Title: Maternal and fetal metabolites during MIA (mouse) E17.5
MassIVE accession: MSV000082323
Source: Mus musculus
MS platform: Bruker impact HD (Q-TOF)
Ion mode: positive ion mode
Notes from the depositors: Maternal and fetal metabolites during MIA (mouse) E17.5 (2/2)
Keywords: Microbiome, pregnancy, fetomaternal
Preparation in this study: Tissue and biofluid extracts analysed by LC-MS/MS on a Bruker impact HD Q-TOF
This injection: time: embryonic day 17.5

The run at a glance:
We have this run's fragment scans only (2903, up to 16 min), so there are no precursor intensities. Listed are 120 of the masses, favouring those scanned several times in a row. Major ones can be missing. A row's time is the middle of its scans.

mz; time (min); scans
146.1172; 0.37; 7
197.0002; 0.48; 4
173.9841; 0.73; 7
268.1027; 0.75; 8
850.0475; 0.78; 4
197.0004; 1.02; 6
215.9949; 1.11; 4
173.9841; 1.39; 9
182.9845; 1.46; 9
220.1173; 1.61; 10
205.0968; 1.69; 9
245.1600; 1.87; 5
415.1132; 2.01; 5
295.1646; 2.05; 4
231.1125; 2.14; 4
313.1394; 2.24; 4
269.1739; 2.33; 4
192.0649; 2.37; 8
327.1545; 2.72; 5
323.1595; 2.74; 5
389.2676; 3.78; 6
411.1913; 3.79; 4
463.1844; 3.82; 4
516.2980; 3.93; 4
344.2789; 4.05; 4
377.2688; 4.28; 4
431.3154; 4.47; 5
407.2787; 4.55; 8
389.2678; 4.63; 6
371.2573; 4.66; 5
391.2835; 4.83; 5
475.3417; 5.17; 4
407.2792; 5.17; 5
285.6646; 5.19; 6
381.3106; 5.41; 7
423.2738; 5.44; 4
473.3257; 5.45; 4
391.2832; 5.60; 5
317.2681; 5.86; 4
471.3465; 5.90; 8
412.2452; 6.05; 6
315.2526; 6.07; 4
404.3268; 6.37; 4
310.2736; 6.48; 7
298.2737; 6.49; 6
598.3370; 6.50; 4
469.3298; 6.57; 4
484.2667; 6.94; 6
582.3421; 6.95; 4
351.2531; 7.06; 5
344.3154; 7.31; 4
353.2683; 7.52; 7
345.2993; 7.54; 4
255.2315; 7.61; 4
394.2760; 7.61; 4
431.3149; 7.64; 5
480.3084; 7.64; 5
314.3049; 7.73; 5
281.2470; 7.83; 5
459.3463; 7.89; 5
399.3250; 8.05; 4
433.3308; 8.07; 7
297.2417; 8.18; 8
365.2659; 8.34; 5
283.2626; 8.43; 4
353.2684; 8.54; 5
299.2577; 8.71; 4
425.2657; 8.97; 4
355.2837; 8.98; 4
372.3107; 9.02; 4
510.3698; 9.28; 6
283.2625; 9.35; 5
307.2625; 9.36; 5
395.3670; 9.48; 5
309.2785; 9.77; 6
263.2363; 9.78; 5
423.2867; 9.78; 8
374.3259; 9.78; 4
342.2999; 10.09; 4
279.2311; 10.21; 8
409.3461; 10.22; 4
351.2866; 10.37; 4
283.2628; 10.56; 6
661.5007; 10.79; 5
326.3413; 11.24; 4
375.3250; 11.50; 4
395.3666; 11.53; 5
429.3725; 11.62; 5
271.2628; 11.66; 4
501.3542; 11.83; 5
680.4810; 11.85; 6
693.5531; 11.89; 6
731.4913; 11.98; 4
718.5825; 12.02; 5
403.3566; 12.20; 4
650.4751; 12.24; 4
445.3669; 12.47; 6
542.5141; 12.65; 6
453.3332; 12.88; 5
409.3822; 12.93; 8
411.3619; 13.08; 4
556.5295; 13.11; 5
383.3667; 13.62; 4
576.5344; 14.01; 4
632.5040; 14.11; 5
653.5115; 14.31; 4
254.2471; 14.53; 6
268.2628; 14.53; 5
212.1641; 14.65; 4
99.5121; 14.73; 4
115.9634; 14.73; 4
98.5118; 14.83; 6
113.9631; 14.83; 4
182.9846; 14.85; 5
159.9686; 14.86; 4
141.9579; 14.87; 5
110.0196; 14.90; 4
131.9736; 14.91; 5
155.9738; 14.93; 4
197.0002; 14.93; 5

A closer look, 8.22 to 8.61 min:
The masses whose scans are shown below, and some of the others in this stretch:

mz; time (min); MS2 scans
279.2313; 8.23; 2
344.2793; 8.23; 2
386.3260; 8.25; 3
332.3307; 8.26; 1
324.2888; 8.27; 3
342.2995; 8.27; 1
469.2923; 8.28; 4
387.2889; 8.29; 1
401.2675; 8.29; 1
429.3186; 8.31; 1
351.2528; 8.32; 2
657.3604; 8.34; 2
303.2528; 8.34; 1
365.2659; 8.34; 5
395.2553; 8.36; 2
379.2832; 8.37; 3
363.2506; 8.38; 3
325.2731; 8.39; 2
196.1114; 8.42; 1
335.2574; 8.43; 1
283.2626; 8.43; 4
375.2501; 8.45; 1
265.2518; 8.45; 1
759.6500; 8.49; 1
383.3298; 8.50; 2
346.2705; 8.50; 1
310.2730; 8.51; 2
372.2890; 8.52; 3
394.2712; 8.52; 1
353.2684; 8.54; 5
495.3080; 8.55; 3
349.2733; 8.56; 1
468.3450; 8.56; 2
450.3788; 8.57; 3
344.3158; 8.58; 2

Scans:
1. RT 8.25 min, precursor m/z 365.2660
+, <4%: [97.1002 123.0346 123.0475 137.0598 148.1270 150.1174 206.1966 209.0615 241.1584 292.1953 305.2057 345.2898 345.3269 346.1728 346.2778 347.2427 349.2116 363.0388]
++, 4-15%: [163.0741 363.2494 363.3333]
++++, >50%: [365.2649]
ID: By mass alone: 137.0598 C8H9O2+, 97.1002 C7H13+.

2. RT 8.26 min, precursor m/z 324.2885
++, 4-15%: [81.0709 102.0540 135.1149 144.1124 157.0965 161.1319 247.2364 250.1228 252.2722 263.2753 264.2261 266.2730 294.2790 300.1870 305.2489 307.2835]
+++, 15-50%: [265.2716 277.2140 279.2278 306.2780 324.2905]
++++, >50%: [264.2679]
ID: Composition C20H38NO2+; not identified further. Confidence 1.00.
Fragment ions:
324.2905 = C20H38NO2+ precursor
306.2780 = C20H36NO+ (loss of H2O)
294.2790 = C19H36NO+ (loss of CH2O)
264.2679 = C18H34N+ (loss of C2H4O2)
161.1319 = C12H17+
102.0540 = C4H8NO2+

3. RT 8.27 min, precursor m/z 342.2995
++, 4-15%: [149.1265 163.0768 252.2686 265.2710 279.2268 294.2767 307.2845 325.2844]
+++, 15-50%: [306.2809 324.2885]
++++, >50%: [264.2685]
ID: Composition C20H40NO3+; not identified further. Another ion of the same compound would help confirm this. Confidence 0.95.
Fragment ions:
324.2885 = C20H38NO2+ (loss of H2O)
294.2767 = C19H36NO+ (loss of CH4O2)
264.2685 = C18H34N+ (loss of C2H6O3)
252.2686 = C17H34N+ (loss of C3H6O3)

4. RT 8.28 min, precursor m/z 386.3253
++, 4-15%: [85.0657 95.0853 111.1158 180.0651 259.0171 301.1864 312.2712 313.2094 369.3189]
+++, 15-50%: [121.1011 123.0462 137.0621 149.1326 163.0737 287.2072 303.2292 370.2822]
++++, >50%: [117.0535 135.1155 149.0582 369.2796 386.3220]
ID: By mass alone: 149.1326 C11H17+, 135.1155 C10H15+, 121.1011 C9H13+, 117.0535 C5H9O3+, 111.1158 C8H15+, 95.0853 C7H11+.

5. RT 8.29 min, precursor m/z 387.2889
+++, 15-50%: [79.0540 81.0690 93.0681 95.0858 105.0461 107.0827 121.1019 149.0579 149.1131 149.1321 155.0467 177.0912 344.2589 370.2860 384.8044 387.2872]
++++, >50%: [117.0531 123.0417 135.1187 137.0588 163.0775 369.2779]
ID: Composition C25H39O3+; not identified further. Much of the strong signal is not assigned to this ion.

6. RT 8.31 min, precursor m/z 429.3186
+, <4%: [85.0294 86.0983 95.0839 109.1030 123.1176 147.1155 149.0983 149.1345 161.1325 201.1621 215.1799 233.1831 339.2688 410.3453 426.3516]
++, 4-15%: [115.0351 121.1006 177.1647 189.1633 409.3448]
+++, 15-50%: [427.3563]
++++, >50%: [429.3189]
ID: By mass alone: 161.1325 C12H17+, 147.1155 C11H15+, 121.1006 C9H13+.

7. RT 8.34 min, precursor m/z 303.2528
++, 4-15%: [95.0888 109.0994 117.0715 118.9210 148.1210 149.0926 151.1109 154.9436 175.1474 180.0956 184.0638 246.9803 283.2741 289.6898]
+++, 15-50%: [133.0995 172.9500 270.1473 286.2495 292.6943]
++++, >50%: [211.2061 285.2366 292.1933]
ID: Best ion formula, uncertain: C17H35O4+. Much of the strong signal is not assigned to this ion.

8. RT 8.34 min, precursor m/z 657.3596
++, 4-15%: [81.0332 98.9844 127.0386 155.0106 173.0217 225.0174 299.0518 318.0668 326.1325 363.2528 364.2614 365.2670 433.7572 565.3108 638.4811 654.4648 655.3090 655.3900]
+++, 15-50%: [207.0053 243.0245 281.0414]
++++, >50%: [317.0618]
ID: By mass alone: 127.0386 C6H7O3+, 81.0332 C5H5O+.

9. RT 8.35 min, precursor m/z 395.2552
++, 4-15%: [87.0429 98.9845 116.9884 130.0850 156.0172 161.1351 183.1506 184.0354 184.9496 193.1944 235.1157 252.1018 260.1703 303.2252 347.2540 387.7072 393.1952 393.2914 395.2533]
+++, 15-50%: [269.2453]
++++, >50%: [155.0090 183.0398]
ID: Tentatively the lipid LPA O-16:1 (C19H39O6P, [M+H]+). Confidence 0.58.
Fragment ions:
395.2533 = C19H40O6P+ precursor
269.2453 = C17H33O2+
193.1944 = C14H25+
155.0090 = C3H8O5P+
98.9845 = H4O4P+
87.0429 = C4H7O2+

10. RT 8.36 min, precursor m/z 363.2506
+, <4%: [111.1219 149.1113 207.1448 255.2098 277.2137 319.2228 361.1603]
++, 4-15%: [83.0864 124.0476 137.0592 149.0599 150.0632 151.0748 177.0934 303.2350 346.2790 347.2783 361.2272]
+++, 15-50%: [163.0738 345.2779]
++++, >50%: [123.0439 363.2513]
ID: Best ion formula, uncertain: C20H36NaO4+. Confidence 0.81.
Fragment ions:
363.2513 = C20H36NaO4+ precursor
319.2228 = C18H32NaO3+ (loss of C2H4O)
277.2137 = C16H30NaO2+ (loss of C4H6O2)
255.2098 = C19H27+
163.0738 = C10H11O2+
151.0748 = C9H11O2+
149.0599 = C9H9O2+
137.0592 = C8H9O2+
123.0439 = C7H7O2+
Candidates for C20H36O4 [M+Na]+, with the chance of each:
Bis(2-ethylhexyl), CCCCC(CC)COC(=O)C=CC(=O)OCC(CC)CCCC (26%)
none of these (74%)

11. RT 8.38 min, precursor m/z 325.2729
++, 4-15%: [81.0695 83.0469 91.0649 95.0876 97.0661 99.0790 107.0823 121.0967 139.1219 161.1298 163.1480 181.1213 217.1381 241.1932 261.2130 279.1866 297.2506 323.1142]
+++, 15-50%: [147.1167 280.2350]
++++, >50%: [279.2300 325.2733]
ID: Composition C20H37O3+; not identified further. Confidence 0.95.
Fragment ions:
325.2733 = C20H37O3+ precursor
279.2300 = C18H31O2+ (loss of C2H6O)
241.1932 = C18H25+
181.1213 = C11H17O2+
163.1480 = C12H19+
147.1167 = C11H15+
81.0695 = C6H9+

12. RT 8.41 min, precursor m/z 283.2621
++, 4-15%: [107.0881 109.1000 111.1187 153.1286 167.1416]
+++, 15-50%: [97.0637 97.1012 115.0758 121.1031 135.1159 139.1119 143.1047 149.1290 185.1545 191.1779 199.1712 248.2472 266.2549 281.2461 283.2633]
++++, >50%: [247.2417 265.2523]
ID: Composition C18H35O2+; not identified further. Confidence 1.00.
Fragment ions:
283.2633 = C18H35O2+ precursor
265.2523 = C18H33O+ (loss of H2O)
247.2417 = C18H31+ (loss of 2 H2O)
167.1416 = C11H19O+
139.1119 = C9H15O+
135.1159 = C10H15+
115.0758 = C6H11O2+
109.1000 = C8H13+
97.1012 = C7H13+
97.0637 = C6H9O+

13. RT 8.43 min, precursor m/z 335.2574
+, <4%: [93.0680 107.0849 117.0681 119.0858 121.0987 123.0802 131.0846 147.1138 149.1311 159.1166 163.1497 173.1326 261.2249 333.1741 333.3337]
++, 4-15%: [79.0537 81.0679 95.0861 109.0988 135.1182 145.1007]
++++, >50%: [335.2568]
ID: Composition C21H35O3+; not identified further. Confidence 0.93.
Fragment ions:
335.2568 = C21H35O3+ precursor
173.1326 = C13H17+
159.1166 = C12H15+
149.1311 = C11H17+
145.1007 = C11H13+
131.0846 = C10H11+
123.0802 = C8H11O+
119.0858 = C9H11+
107.0849 = C8H11+
95.0861 = C7H11+
79.0537 = C6H7+
Candidates for C21H34O3 [M+H]+, with the chance of each:
11-Keto-pregnanediol, CC(O)C1CCC2C3CCC4CC(O)CCC4(C)C3C(=O)CC12C (7%)
oxiran-2-ylmethyl (9Z,12Z,15Z)-octadeca-9,12,15-trienoate, CCC=CCC=CCC=CCCCCCCCC(=O)OCC1CO1 (6%)
none of these (87%)

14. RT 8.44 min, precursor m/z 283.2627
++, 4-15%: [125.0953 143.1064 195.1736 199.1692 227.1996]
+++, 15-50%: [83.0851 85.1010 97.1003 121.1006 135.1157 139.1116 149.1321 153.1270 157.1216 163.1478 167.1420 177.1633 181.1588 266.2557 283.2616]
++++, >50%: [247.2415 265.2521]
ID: Composition C18H35O2+; not identified further. Confidence 1.00.
Fragment ions:
283.2616 = C18H35O2+ precursor
265.2521 = C18H33O+ (loss of H2O)
247.2415 = C18H31+ (loss of 2 H2O)
227.1996 = C14H27O2+ (loss of C4H8)
199.1692 = C12H23O2+ (loss of C6H12)
195.1736 = C13H23O+ (loss of C5H12O)
181.1588 = C12H21O+
167.1420 = C11H19O+
157.1216 = C9H17O2+
153.1270 = C10H17O+
149.1321 = C11H17+
143.1064 = C8H15O2+
139.1116 = C9H15O+
135.1157 = C10H15+
125.0953 = C8H13O+
121.1006 = C9H13+
97.1003 = C7H13+
85.1010 = C6H13+
83.0851 = C6H11+

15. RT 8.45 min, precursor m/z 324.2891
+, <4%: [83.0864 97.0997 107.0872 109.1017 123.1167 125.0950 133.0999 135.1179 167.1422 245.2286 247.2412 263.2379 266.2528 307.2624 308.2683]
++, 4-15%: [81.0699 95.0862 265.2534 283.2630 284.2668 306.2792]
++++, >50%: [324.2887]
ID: Composition C20H38NO2+; not identified further. Confidence 1.00.
Fragment ions:
324.2887 = C20H38NO2+ precursor
307.2624 = C20H35O2+ (loss of NH3)
306.2792 = C20H36NO+ (loss of H2O)
283.2630 = C18H35O2+ (loss of C2H3N)
247.2412 = C18H31+ (loss of C2H7NO2)
167.1422 = C11H19O+
133.0999 = C10H13+
125.0950 = C8H13O+
123.1167 = C9H15+
109.1017 = C8H13+
95.0862 = C7H11+
81.0699 = C6H9+

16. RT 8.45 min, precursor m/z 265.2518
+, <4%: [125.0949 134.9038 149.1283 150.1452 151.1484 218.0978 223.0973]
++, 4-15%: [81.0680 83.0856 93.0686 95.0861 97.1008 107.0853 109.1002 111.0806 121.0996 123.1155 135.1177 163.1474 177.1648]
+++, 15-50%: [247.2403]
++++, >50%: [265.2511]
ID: Composition C18H33O+; not identified further. Confidence 1.00.
Fragment ions:
265.2511 = C18H33O+ precursor
247.2403 = C18H31+ (loss of H2O)
163.1474 = C12H19+
151.1484 = C11H19+
125.0949 = C8H13O+
123.1155 = C9H15+
111.0806 = C7H11O+
109.1002 = C8H13+
107.0853 = C8H11+
97.1008 = C7H13+
95.0861 = C7H11+
93.0686 = C7H9+
83.0856 = C6H11+

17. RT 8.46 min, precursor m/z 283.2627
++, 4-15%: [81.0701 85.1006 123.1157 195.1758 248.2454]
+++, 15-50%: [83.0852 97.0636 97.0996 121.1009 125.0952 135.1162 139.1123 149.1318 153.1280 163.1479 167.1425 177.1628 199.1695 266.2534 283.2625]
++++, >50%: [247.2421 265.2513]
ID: Composition C18H35O2+; not identified further. Confidence 1.00.
Fragment ions:
283.2625 = C18H35O2+ precursor
265.2513 = C18H33O+ (loss of H2O)
247.2421 = C18H31+ (loss of 2 H2O)
199.1695 = C12H23O2+ (loss of C6H12)
167.1425 = C11H19O+
149.1318 = C11H17+
135.1162 = C10H15+
125.0952 = C8H13O+
123.1157 = C9H15+
121.1009 = C9H13+
97.0636 = C6H9O+
85.1006 = C6H13+
83.0852 = C6H11+
81.0701 = C6H9+

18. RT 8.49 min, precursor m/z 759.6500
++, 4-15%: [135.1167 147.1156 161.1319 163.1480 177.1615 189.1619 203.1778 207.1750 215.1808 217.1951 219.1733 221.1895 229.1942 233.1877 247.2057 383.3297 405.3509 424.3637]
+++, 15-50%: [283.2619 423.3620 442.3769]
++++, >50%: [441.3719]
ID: Best ion formula, uncertain: C48H87O6+. Confidence 0.58.
Fragment ions:
441.3719 = C30H49O2+
405.3509 = C30H45+
383.3297 = C27H43O+
283.2619 = C18H35O2+
247.2057 = C17H27O+
229.1942 = C17H25+
221.1895 = C15H25O+
219.1733 = C15H23O+
217.1951 = C16H25+
203.1778 = C15H23+
163.1480 = C12H19+
161.1319 = C12H17+
147.1156 = C11H15+
135.1167 = C10H15+

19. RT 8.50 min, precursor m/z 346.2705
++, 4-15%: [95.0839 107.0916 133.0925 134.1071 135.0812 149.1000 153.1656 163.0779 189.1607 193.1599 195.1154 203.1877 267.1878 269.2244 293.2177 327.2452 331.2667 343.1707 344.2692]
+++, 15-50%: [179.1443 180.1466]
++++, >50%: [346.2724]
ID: Unassigned.

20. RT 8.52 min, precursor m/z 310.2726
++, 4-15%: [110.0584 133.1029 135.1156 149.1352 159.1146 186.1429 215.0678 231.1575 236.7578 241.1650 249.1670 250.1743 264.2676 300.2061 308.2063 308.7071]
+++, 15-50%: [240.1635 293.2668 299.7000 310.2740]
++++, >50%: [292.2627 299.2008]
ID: Composition C19H36NO2+; not identified further. Much of the strong signal is not assigned to this ion.

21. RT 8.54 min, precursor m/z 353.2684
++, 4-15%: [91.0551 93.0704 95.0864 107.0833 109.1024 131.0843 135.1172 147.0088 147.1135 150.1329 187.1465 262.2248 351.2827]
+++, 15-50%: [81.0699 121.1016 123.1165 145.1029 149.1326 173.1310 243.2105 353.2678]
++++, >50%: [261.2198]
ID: Composition C21H37O4+; not identified further. Confidence 1.00.
Fragment ions:
353.2678 = C21H37O4+ precursor
261.2198 = C18H29O+ (loss of C3H8O3)
243.2105 = C18H27+
187.1465 = C14H19+
173.1310 = C13H17+
149.1326 = C11H17+
135.1172 = C10H15+
131.0843 = C10H11+
123.1165 = C9H15+
121.1016 = C9H13+
93.0704 = C7H9+
81.0699 = C6H9+

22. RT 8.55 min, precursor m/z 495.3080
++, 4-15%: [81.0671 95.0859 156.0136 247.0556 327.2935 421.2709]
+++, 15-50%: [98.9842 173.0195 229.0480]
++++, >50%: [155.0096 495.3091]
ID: Likely formula C24H47O8P ([M+H]+, ion C24H48O8P+). Confidence 0.95. Likely class: Glycerophospholipids.
Fragment ions:
495.3091 = C24H48O8P+ precursor
421.2709 = C21H42O6P+ (loss of C3H6O2)
247.0556 = C6H16O8P+
173.0195 = C3H10O6P+
155.0096 = C3H8O5P+
98.9842 = H4O4P+
95.0859 = C7H11+

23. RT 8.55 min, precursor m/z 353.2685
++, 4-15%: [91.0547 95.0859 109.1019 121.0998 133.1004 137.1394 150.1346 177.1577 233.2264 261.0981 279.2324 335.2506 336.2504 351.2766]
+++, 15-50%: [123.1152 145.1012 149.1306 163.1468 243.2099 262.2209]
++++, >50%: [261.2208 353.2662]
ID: Tentatively the lipid MG 18:3 (C21H36O4, [M+H]+). Confidence 0.58.
Fragment ions:
353.2662 = C21H37O4+ precursor
261.2208 = C18H29O+ (loss of C3H8O3)
243.2099 = C18H27+
233.2264 = C17H29+
163.1468 = C12H19+
145.1012 = C11H13+
133.1004 = C10H13+
121.0998 = C9H13+
95.0859 = C7H11+
91.0547 = C7H7+

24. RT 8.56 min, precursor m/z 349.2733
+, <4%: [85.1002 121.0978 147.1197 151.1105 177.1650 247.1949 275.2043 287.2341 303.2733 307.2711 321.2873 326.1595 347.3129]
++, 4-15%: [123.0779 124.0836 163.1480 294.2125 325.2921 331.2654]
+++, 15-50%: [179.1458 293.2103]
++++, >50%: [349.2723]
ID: Composition C22H37O3+; not identified further.

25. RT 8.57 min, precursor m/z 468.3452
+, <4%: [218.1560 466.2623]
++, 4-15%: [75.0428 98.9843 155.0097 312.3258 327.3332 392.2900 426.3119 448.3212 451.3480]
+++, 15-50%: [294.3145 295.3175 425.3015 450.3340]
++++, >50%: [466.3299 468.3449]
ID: Tentative formulas, best first: C30H46NO3+ 0.90. If C30H46NO3+: assigned product ions: 450.3340 C30H44NO2+, 425.3015 C28H41O3+, 294.3145 C20H40N+, 75.0428 C3H7O2+. Precursor loses H2O to 450.3340.

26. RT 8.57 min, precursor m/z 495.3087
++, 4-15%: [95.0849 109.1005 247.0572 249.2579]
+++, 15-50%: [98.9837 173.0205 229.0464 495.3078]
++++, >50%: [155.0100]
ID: Probably LPG O-18:2, C24H47O8P, as [M+H]+. Confidence 0.74.
Fragment ions:
495.3078 = C24H48O8P+ precursor
249.2579 = C18H33+
247.0572 = C6H16O8P+
229.0464 = C6H14O7P+
173.0205 = C3H10O6P+
155.0100 = C3H8O5P+
109.1005 = C8H13+
98.9837 = H4O4P+
95.0849 = C7H11+

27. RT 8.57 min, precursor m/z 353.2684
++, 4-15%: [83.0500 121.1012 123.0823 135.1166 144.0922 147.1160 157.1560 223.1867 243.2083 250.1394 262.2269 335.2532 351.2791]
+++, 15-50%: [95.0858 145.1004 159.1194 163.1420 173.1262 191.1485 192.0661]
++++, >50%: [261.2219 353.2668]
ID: Composition C21H37O4+; not identified further.

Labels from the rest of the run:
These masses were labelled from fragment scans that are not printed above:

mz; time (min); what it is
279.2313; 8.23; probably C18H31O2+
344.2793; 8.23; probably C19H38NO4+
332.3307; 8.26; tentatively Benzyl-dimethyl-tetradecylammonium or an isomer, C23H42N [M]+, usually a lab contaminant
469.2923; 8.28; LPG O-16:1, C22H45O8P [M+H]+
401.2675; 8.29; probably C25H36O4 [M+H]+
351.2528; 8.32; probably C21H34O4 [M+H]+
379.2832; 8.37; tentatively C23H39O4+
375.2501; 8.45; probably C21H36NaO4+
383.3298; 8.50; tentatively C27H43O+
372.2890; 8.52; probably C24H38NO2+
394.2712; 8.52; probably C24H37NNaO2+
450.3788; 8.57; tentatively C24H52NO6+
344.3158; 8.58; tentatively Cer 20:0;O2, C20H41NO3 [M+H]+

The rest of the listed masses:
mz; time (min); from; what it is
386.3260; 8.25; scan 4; no label
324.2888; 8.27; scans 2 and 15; C20H38NO2+
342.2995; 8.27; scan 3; probably C20H40NO3+
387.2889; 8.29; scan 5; probably C25H39O3+ (the spectrum may be mixed)
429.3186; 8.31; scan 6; no label
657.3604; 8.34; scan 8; no label
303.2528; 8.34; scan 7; tentatively C17H35O4+ (the spectrum may be mixed)
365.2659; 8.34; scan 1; no label
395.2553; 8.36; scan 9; tentatively LPA O-16:1, C19H39O6P [M+H]+
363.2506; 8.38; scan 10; tentatively C20H36NaO4+
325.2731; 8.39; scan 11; C20H37O3+
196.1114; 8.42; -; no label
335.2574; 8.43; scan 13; C21H35O3+
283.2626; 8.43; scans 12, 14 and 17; C18H35O2+
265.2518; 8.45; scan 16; C18H33O+
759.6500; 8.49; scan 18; tentatively C48H87O6+
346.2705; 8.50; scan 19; no label
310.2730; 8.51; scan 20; probably C19H36NO2+ (the spectrum may be mixed)
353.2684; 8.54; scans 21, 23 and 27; tentatively MG 18:3, C21H36O4 [M+H]+
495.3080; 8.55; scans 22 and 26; likely LPG O-18:2, C24H47O8P [M+H]+
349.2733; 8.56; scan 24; probably C22H37O3+
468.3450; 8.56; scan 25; no label